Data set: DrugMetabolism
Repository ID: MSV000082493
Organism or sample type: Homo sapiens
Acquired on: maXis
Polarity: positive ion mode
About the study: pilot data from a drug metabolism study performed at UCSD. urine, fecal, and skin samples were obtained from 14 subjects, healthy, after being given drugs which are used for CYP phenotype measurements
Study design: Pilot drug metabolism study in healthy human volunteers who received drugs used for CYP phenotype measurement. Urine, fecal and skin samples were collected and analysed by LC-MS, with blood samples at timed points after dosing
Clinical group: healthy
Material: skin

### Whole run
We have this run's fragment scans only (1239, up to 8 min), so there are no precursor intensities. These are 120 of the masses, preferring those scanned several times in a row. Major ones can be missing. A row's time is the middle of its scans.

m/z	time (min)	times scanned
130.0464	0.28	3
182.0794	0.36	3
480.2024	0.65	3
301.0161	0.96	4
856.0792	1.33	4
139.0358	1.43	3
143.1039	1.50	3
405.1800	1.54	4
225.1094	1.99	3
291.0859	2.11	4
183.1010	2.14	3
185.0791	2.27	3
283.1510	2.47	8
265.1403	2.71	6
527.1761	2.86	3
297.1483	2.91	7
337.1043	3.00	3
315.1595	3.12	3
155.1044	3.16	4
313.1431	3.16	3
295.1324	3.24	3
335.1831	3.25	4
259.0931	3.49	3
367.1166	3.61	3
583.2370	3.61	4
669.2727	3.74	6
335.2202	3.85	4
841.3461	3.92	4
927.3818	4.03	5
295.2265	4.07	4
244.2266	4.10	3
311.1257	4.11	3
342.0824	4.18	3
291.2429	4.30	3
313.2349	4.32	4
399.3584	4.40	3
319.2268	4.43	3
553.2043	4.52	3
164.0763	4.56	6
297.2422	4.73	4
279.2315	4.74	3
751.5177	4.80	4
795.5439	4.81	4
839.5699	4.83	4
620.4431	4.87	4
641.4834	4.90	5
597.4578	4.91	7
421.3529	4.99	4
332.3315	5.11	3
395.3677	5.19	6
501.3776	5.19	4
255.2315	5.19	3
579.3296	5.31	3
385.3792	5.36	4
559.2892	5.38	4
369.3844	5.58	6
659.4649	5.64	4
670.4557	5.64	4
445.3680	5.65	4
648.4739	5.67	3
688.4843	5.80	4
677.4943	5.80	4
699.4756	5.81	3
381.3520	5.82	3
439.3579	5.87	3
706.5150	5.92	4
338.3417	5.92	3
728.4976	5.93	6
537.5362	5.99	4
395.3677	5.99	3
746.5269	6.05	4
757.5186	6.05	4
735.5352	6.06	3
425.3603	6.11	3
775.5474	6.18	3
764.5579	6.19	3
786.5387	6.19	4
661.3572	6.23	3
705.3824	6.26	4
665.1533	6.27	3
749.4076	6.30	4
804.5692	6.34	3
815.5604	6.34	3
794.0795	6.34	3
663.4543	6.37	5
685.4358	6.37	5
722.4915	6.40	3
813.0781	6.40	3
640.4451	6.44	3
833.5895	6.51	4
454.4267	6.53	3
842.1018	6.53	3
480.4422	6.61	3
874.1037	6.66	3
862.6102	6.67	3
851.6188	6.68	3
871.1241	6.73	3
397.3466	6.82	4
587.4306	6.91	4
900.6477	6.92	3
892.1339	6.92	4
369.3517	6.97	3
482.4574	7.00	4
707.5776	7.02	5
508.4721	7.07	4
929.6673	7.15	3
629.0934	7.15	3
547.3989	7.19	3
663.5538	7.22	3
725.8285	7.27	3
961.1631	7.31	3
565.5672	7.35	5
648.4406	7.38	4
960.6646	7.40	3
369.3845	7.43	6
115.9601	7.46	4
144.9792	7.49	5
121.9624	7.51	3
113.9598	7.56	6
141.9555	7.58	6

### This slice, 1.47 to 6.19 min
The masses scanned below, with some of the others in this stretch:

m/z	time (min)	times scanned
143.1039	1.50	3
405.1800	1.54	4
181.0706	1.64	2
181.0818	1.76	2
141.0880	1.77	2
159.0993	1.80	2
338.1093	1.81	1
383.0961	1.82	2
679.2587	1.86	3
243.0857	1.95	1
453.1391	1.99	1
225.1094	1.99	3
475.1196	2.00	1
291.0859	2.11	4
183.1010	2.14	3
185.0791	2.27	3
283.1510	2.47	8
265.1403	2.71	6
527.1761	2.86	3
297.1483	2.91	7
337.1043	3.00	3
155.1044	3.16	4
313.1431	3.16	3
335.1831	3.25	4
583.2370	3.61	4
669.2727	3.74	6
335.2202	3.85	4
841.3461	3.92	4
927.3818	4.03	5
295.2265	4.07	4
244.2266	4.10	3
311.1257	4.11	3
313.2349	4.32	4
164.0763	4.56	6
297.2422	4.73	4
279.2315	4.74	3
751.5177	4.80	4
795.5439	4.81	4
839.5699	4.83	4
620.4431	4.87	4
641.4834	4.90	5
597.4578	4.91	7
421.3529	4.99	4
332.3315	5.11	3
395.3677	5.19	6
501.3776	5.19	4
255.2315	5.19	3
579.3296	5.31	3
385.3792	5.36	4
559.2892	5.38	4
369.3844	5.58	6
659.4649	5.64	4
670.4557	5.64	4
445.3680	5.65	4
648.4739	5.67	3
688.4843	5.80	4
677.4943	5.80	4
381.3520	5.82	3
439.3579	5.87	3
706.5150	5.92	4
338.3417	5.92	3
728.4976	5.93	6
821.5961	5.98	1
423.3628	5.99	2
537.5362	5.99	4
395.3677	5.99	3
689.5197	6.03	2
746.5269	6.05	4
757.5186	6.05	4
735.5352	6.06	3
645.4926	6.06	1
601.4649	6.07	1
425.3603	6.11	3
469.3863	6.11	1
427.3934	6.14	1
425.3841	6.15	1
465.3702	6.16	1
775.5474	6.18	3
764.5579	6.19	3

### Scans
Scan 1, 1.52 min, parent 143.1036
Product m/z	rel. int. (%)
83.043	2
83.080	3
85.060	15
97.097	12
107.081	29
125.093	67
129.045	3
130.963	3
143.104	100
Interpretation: Best ion formula, uncertain: C6H16NaO2+. This ion alone may not settle the call. Estimated probability 0.82.
Annotated peaks: m/z 125.093 C6H14NaO+ loss of H2O; m/z 143.104 C6H16NaO2+ (precursor)

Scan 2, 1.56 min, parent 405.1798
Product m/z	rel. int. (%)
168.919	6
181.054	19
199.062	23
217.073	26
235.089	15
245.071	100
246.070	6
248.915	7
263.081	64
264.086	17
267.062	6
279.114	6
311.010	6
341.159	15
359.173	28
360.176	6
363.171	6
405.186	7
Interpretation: Best ion formula, uncertain: C24H25N2O4+. A better scan would help confirm this. Estimated probability 0.73.
Annotated peaks: m/z 245.071 C16H9N2O+; m/z 263.081 C16H11N2O2+; m/z 267.062 C16H11O4+; m/z 359.173 C23H23N2O2+ loss of CH2O2; m/z 363.171 C22H23N2O3+ loss of C2H2O

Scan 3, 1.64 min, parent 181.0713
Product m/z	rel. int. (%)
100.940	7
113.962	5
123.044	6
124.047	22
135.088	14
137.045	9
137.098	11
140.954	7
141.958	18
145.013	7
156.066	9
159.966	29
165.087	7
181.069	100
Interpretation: Composition C7H9N4O2+; not identified further. A better scan would help confirm this.

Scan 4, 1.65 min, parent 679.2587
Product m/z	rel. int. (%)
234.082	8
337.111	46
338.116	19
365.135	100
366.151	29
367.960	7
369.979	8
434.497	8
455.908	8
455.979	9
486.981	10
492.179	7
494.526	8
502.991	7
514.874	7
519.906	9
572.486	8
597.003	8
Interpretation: Candidate ion formulas, none certain: C33H43O15+, score 0.19.

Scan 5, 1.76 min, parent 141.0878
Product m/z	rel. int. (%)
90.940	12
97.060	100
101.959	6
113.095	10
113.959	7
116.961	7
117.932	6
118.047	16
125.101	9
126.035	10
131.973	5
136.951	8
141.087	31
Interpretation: Best ion formula, uncertain: C6H14NaO2+. A better scan would help confirm this. Estimated probability 0.75.
Chance of each structure for C6H14O2 [M+Na]+: 2-Butoxyethanol, CCCCOCCO (0.15); something else (0.85)
Annotated peaks: m/z 97.060 C4H10NaO+ loss of C2H4O; m/z 141.087 C6H14NaO2+ (precursor)

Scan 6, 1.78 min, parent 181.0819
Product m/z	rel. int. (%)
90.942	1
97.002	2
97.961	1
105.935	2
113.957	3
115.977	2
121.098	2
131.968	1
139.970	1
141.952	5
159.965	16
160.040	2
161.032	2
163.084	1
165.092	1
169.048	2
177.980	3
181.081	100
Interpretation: Reads as inorganic or metal-containing ion. A better scan would help confirm this. Estimated probability 0.69.

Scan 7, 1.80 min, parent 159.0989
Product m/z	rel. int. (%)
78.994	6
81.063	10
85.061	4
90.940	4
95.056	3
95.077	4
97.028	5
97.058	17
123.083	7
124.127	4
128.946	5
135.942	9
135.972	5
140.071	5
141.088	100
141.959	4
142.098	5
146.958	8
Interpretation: Best ion formula, uncertain: C6H16NaO3+. This ion alone may not settle the call. Estimated probability 0.59.
Annotated peaks: m/z 141.088 C6H14NaO2+ loss of H2O

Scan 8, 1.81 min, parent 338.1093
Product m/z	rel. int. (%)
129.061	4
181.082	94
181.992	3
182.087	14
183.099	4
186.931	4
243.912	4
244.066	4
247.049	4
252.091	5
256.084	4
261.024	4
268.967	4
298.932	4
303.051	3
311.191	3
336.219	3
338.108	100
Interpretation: No confident match or formula.

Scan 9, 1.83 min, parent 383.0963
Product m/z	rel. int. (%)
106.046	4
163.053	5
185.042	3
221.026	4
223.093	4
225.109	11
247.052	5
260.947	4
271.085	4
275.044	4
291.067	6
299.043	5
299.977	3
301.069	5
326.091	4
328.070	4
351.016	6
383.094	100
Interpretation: Best ion formula, uncertain: C15H20NaO10+. A better scan would help confirm this.

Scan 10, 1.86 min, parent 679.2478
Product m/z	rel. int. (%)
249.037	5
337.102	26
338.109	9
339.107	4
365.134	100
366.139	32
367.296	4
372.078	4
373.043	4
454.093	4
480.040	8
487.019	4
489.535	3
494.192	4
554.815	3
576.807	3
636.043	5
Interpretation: Candidate ion formulas, none certain: C29H43O18+, score 0.09.

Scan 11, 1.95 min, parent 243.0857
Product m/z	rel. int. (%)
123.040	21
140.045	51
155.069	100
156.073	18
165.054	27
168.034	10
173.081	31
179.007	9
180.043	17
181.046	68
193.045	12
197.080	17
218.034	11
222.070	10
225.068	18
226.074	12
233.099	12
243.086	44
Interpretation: Best ion formula, uncertain: C11H15O6+. Estimated probability 0.83.
Chance of each structure for C11H14O6 [M+H]+: 2,3-dihydroxy-1-(4-hydroxy-3,5-dimethoxyphenyl)propan-1-one, COc1cc(C(=O)C(O)CO)cc(OC)c1O (0.31); 3,3-dihydroxy-1-(4-hydroxy-3,5-dimethoxyphenyl)propan-1-one, COc1cc(C(=O)CC(O)O)cc(OC)c1O (0.08); something else (0.61)
Annotated peaks: m/z 155.069 C8H11O3+ loss of C3H4O3; m/z 165.054 C9H9O3+ loss of C2H6O3; m/z 173.081 C8H13O4+ loss of C3H2O2; m/z 197.080 C10H13O4+ loss of CH2O2; m/z 243.086 C11H15O6+ (precursor)

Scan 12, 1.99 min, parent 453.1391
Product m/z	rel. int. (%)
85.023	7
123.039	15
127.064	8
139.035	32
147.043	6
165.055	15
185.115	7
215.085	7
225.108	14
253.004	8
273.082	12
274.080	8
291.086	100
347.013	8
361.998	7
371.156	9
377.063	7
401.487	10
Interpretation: C21H25O11+; most likely C21H24O11 as [M+H]+. No structure assigned. Estimated probability 0.85. Class: Flavonoids.
Chance of each structure for C21H24O11 [M+H]+: Catechin-5-O-glucoside, OCC1OC(Oc2cc(O)cc3c2CC(O)C(c2ccc(O)c(O)c2)O3)C(O)C(O)C1O (0.15); Catechin 7-O-glucopyranoside, OCC1OC(Oc2cc(O)c3c(c2)OC(c2ccc(O)c(O)c2)C(O)C3)C(O)C(O)C1O (0.12); OCC1OC(Oc2cc(O)c3c(c2)OC(c2cc(O)cc(O)c2)C(O)C3)C(O)C(O)C1O (0.09); Catechin 3-O-glucose, OCC1OC(OC2Cc3c(O)cc(O)cc3OC2c2ccc(O)c(O)c2)C(O)C(O)C1O (0.05); something else (0.59)
Annotated peaks: m/z 147.043 C9H7O2+; m/z 165.055 C9H9O3+; m/z 185.115 C10H17O3+; m/z 215.085 C17H11+; m/z 273.082 C8H17O10+; m/z 291.086 C15H15O6+

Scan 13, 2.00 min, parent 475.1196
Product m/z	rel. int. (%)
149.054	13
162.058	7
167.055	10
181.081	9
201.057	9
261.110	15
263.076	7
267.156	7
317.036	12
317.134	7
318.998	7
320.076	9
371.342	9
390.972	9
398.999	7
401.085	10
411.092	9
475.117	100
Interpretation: Appears at about the same time as scan 12, and the two masses fit one molecule, C21H24O11, as [M+H]+ there and [M+Na]+ here. The ion is then C21H24NaO11+.

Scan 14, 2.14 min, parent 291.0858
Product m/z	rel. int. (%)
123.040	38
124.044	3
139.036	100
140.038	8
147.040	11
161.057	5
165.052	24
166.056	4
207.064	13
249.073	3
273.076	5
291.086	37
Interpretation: Composition C15H15O6+; not identified further. A better scan would help confirm this. Some main peaks are unassigned, so the spectrum may be mixed.

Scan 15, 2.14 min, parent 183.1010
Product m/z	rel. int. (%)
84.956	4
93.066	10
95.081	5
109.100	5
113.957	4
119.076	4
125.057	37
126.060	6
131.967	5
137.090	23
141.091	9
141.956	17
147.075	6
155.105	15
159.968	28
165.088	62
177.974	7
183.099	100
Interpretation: C10H15O3+; most likely C10H14O3 as [M+H]+. No structure assigned.

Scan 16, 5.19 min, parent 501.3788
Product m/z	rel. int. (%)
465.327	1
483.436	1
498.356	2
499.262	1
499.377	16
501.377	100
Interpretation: Best ion formula, uncertain: C26H54NaO7+. This ion alone may not settle the call.

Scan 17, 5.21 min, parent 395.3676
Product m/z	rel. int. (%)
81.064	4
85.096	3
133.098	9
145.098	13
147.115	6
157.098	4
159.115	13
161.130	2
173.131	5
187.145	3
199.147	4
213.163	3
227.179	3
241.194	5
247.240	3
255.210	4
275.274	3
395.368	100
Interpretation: Best ion formula, uncertain: C29H47+. Estimated probability 0.88.
Chance of each structure: Ikshusterol, CCC(CCC(C)C1CCC2C3C(O)C=C4CC(O)CCC4(C)C3CCC12C)C(C)C as [M+H-2H2O]+ (0.19); Stigmast-4-ene-3,6-diol, CCC(CCC(C)C1CCC2C3CC(O)C4=CC(O)CCC4(C)C3CCC12C)C(C)C as [M+H-2H2O]+ (0.04); CCC(CCC(C)C1CCC2C3C=CC4=CC=CCC4(C)C3CCC12C)C(C)C as [M+H]+ (0.04); something else (0.73)
Annotated peaks: m/z 147.115 C11H15+; m/z 159.115 C12H15+; m/z 173.131 C13H17+; m/z 187.145 C14H19+; m/z 199.147 C15H19+; m/z 213.163 C16H21+; m/z 227.179 C17H23+; m/z 241.194 C18H25+; m/z 247.240 C18H31+; m/z 255.210 C19H27+; m/z 275.274 C20H35+; m/z 395.368 C29H47+ (precursor)

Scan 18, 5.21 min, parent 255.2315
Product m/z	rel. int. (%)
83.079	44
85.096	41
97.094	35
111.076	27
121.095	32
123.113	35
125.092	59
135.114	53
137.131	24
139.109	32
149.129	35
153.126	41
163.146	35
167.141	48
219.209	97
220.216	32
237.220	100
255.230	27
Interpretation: Mass differences fit H2O to 237.220, 2 H2O to 219.209.

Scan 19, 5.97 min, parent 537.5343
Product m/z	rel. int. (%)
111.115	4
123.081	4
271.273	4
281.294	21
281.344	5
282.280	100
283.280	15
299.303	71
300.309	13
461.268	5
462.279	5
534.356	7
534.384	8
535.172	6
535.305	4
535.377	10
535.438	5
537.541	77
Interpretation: Candidate ion formulas, none certain: C34H69N2O2+, score 0.40.

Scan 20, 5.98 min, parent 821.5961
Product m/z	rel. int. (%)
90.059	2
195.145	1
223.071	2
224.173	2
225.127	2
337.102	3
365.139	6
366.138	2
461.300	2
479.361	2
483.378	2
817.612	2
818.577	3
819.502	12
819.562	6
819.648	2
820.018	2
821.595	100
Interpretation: Composition C42H86NaO13+; not identified further. This ion alone may not settle the call.

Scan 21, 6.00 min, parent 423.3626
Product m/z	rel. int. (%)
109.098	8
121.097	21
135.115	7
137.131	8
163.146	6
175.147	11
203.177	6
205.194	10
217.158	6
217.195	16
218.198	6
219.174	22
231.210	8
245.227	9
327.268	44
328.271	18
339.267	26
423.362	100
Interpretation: C30H47O+; most likely C30H46O as [M+H]+. No structure assigned. Estimated probability 0.82.
Annotated peaks: m/z 135.115 C10H15+; m/z 137.131 C10H17+; m/z 163.146 C12H19+; m/z 175.147 C13H19+; m/z 203.177 C15H23+; m/z 205.194 C15H25+; m/z 217.158 C15H21O+; m/z 217.195 C16H25+; m/z 219.174 C15H23O+; m/z 231.210 C17H27+; m/z 245.227 C18H29+; m/z 327.268 C23H35O+ loss of C7H12; m/z 339.267 C24H35O+ loss of C6H12; m/z 423.362 C30H47O+ (precursor)

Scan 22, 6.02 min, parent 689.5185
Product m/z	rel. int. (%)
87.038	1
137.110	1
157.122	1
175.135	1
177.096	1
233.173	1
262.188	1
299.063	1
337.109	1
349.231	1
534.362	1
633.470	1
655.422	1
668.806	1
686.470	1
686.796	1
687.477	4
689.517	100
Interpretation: Best ion formula, uncertain: C36H74NaO10+. This ion alone may not settle the call.

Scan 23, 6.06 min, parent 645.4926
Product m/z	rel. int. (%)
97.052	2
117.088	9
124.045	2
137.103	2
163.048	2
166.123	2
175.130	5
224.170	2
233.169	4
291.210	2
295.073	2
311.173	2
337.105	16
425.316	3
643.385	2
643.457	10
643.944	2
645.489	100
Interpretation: Composition C34H70NaO9+; not identified further. This ion alone may not settle the call.

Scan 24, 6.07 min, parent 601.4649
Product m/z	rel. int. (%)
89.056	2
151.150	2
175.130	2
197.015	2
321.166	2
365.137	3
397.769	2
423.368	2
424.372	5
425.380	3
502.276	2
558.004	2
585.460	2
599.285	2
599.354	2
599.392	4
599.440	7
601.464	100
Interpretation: Composition C32H66NaO8+; not identified further. This ion alone may not settle the call.

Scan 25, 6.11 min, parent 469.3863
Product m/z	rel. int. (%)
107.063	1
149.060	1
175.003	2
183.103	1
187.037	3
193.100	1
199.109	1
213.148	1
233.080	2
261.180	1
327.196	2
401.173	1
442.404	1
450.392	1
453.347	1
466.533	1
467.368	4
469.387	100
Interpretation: Best ion formula, uncertain: C26H54NaO5+. This ion alone may not settle the call.

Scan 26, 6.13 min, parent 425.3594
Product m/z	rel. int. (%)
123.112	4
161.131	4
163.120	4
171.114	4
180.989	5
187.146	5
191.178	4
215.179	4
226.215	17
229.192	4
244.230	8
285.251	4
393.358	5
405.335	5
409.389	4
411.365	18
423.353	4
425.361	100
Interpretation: Composition C24H50NaO4+; not identified further. This ion alone may not settle the call.

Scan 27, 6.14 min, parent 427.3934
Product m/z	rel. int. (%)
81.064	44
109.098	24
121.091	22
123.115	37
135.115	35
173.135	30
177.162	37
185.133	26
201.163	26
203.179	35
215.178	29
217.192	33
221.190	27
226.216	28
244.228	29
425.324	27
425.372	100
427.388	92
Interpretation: Best ion formula, uncertain: C30H51O+.

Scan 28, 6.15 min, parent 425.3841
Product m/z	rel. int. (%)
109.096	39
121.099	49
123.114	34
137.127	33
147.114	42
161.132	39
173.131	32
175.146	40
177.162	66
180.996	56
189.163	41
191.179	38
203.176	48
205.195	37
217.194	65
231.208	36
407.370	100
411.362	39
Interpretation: Mass differences fit H2O to 407.370. Small ions: 161.132 C12H17+. Candidate ion formulas, none certain: C24H49N4O2+, score 0.31.

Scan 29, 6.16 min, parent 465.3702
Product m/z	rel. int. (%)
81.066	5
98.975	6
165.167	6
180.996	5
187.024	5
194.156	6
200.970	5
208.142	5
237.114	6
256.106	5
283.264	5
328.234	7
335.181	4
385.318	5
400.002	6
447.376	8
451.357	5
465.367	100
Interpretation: Composition C30H50NaO2+; not identified further. This ion alone may not settle the call.

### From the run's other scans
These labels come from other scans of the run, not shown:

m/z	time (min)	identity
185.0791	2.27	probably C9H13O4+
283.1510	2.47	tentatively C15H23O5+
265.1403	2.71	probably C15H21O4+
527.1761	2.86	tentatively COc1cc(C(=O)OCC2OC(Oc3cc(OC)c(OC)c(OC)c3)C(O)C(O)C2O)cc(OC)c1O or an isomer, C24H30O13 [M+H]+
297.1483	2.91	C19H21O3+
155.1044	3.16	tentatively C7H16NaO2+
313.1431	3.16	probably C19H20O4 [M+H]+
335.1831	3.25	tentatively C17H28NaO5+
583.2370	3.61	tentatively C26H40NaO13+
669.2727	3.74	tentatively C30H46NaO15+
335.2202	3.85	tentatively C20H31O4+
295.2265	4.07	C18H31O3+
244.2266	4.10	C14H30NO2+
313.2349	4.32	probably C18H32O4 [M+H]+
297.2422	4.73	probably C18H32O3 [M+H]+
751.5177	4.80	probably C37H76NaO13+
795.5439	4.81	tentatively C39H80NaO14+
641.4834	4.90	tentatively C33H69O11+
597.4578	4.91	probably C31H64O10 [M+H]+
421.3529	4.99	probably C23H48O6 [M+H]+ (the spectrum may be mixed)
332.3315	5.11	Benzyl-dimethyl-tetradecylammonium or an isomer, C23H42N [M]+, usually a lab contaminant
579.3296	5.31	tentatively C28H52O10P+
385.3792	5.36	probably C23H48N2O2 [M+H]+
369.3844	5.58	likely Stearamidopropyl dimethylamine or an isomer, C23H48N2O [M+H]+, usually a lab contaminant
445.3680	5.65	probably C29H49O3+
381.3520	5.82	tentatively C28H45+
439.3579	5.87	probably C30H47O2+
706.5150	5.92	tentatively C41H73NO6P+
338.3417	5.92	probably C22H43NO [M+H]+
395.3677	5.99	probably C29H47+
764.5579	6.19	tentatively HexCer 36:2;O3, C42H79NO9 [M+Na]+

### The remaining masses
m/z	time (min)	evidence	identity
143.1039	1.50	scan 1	tentatively C6H16NaO2+
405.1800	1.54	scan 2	tentatively C24H25N2O4+
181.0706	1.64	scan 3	probably C7H9N4O2+
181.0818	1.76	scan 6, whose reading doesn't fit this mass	unknown
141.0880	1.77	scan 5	tentatively C6H14NaO2+
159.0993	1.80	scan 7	tentatively C6H16NaO3+
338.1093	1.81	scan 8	unknown
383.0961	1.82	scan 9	tentatively C15H20NaO10+
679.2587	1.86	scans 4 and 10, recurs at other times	unknown (perhaps background, or a peak's tail)
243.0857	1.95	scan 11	tentatively C11H15O6+
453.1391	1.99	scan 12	probably C21H24O11 [M+H]+
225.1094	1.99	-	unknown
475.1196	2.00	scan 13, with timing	probably [M+Na]+ of the molecule that gives 453.1391 (C21H24O11)
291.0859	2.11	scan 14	probably C15H15O6+ (the spectrum may be mixed)
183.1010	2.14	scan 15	probably C10H14O3 [M+H]+
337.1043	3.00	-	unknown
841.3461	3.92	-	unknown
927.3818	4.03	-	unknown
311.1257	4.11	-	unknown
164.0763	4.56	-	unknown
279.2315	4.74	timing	probably [M+H-H2O]+ of the molecule that gives 297.2422 (C18H32O3)
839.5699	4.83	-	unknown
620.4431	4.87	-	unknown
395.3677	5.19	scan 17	tentatively C29H47+
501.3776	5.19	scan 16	tentatively C26H54NaO7+
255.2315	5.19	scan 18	unknown
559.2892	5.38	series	likely an ethoxylated polymer, in a series 44.026 Da apart in neutral mass
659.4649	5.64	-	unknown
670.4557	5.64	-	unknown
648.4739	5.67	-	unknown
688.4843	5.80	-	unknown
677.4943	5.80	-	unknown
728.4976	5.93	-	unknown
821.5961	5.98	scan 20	probably C42H86NaO13+
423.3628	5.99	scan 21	probably C30H46O [M+H]+
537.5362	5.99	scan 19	unknown
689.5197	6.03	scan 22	tentatively C36H74NaO10+
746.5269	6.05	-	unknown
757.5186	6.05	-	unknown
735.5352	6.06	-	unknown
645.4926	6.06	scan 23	probably C34H70NaO9+
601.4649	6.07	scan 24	probably C32H66NaO8+
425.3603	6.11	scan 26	probably C24H50NaO4+
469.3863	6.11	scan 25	tentatively C26H54NaO5+
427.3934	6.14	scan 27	tentatively C30H51O+
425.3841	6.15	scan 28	unknown
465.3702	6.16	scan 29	probably C30H50NaO2+
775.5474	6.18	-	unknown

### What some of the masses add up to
- At 1.99 min, 2 masses probably come from one molecule, C21H24O11: 453.1391 [M+H]+ and 475.1196 [M+Na]+.
- At 4.73 min, 2 masses probably come from one molecule, C18H32O3: 297.2422 [M+H]+ and 279.2315 [M+H-H2O]+.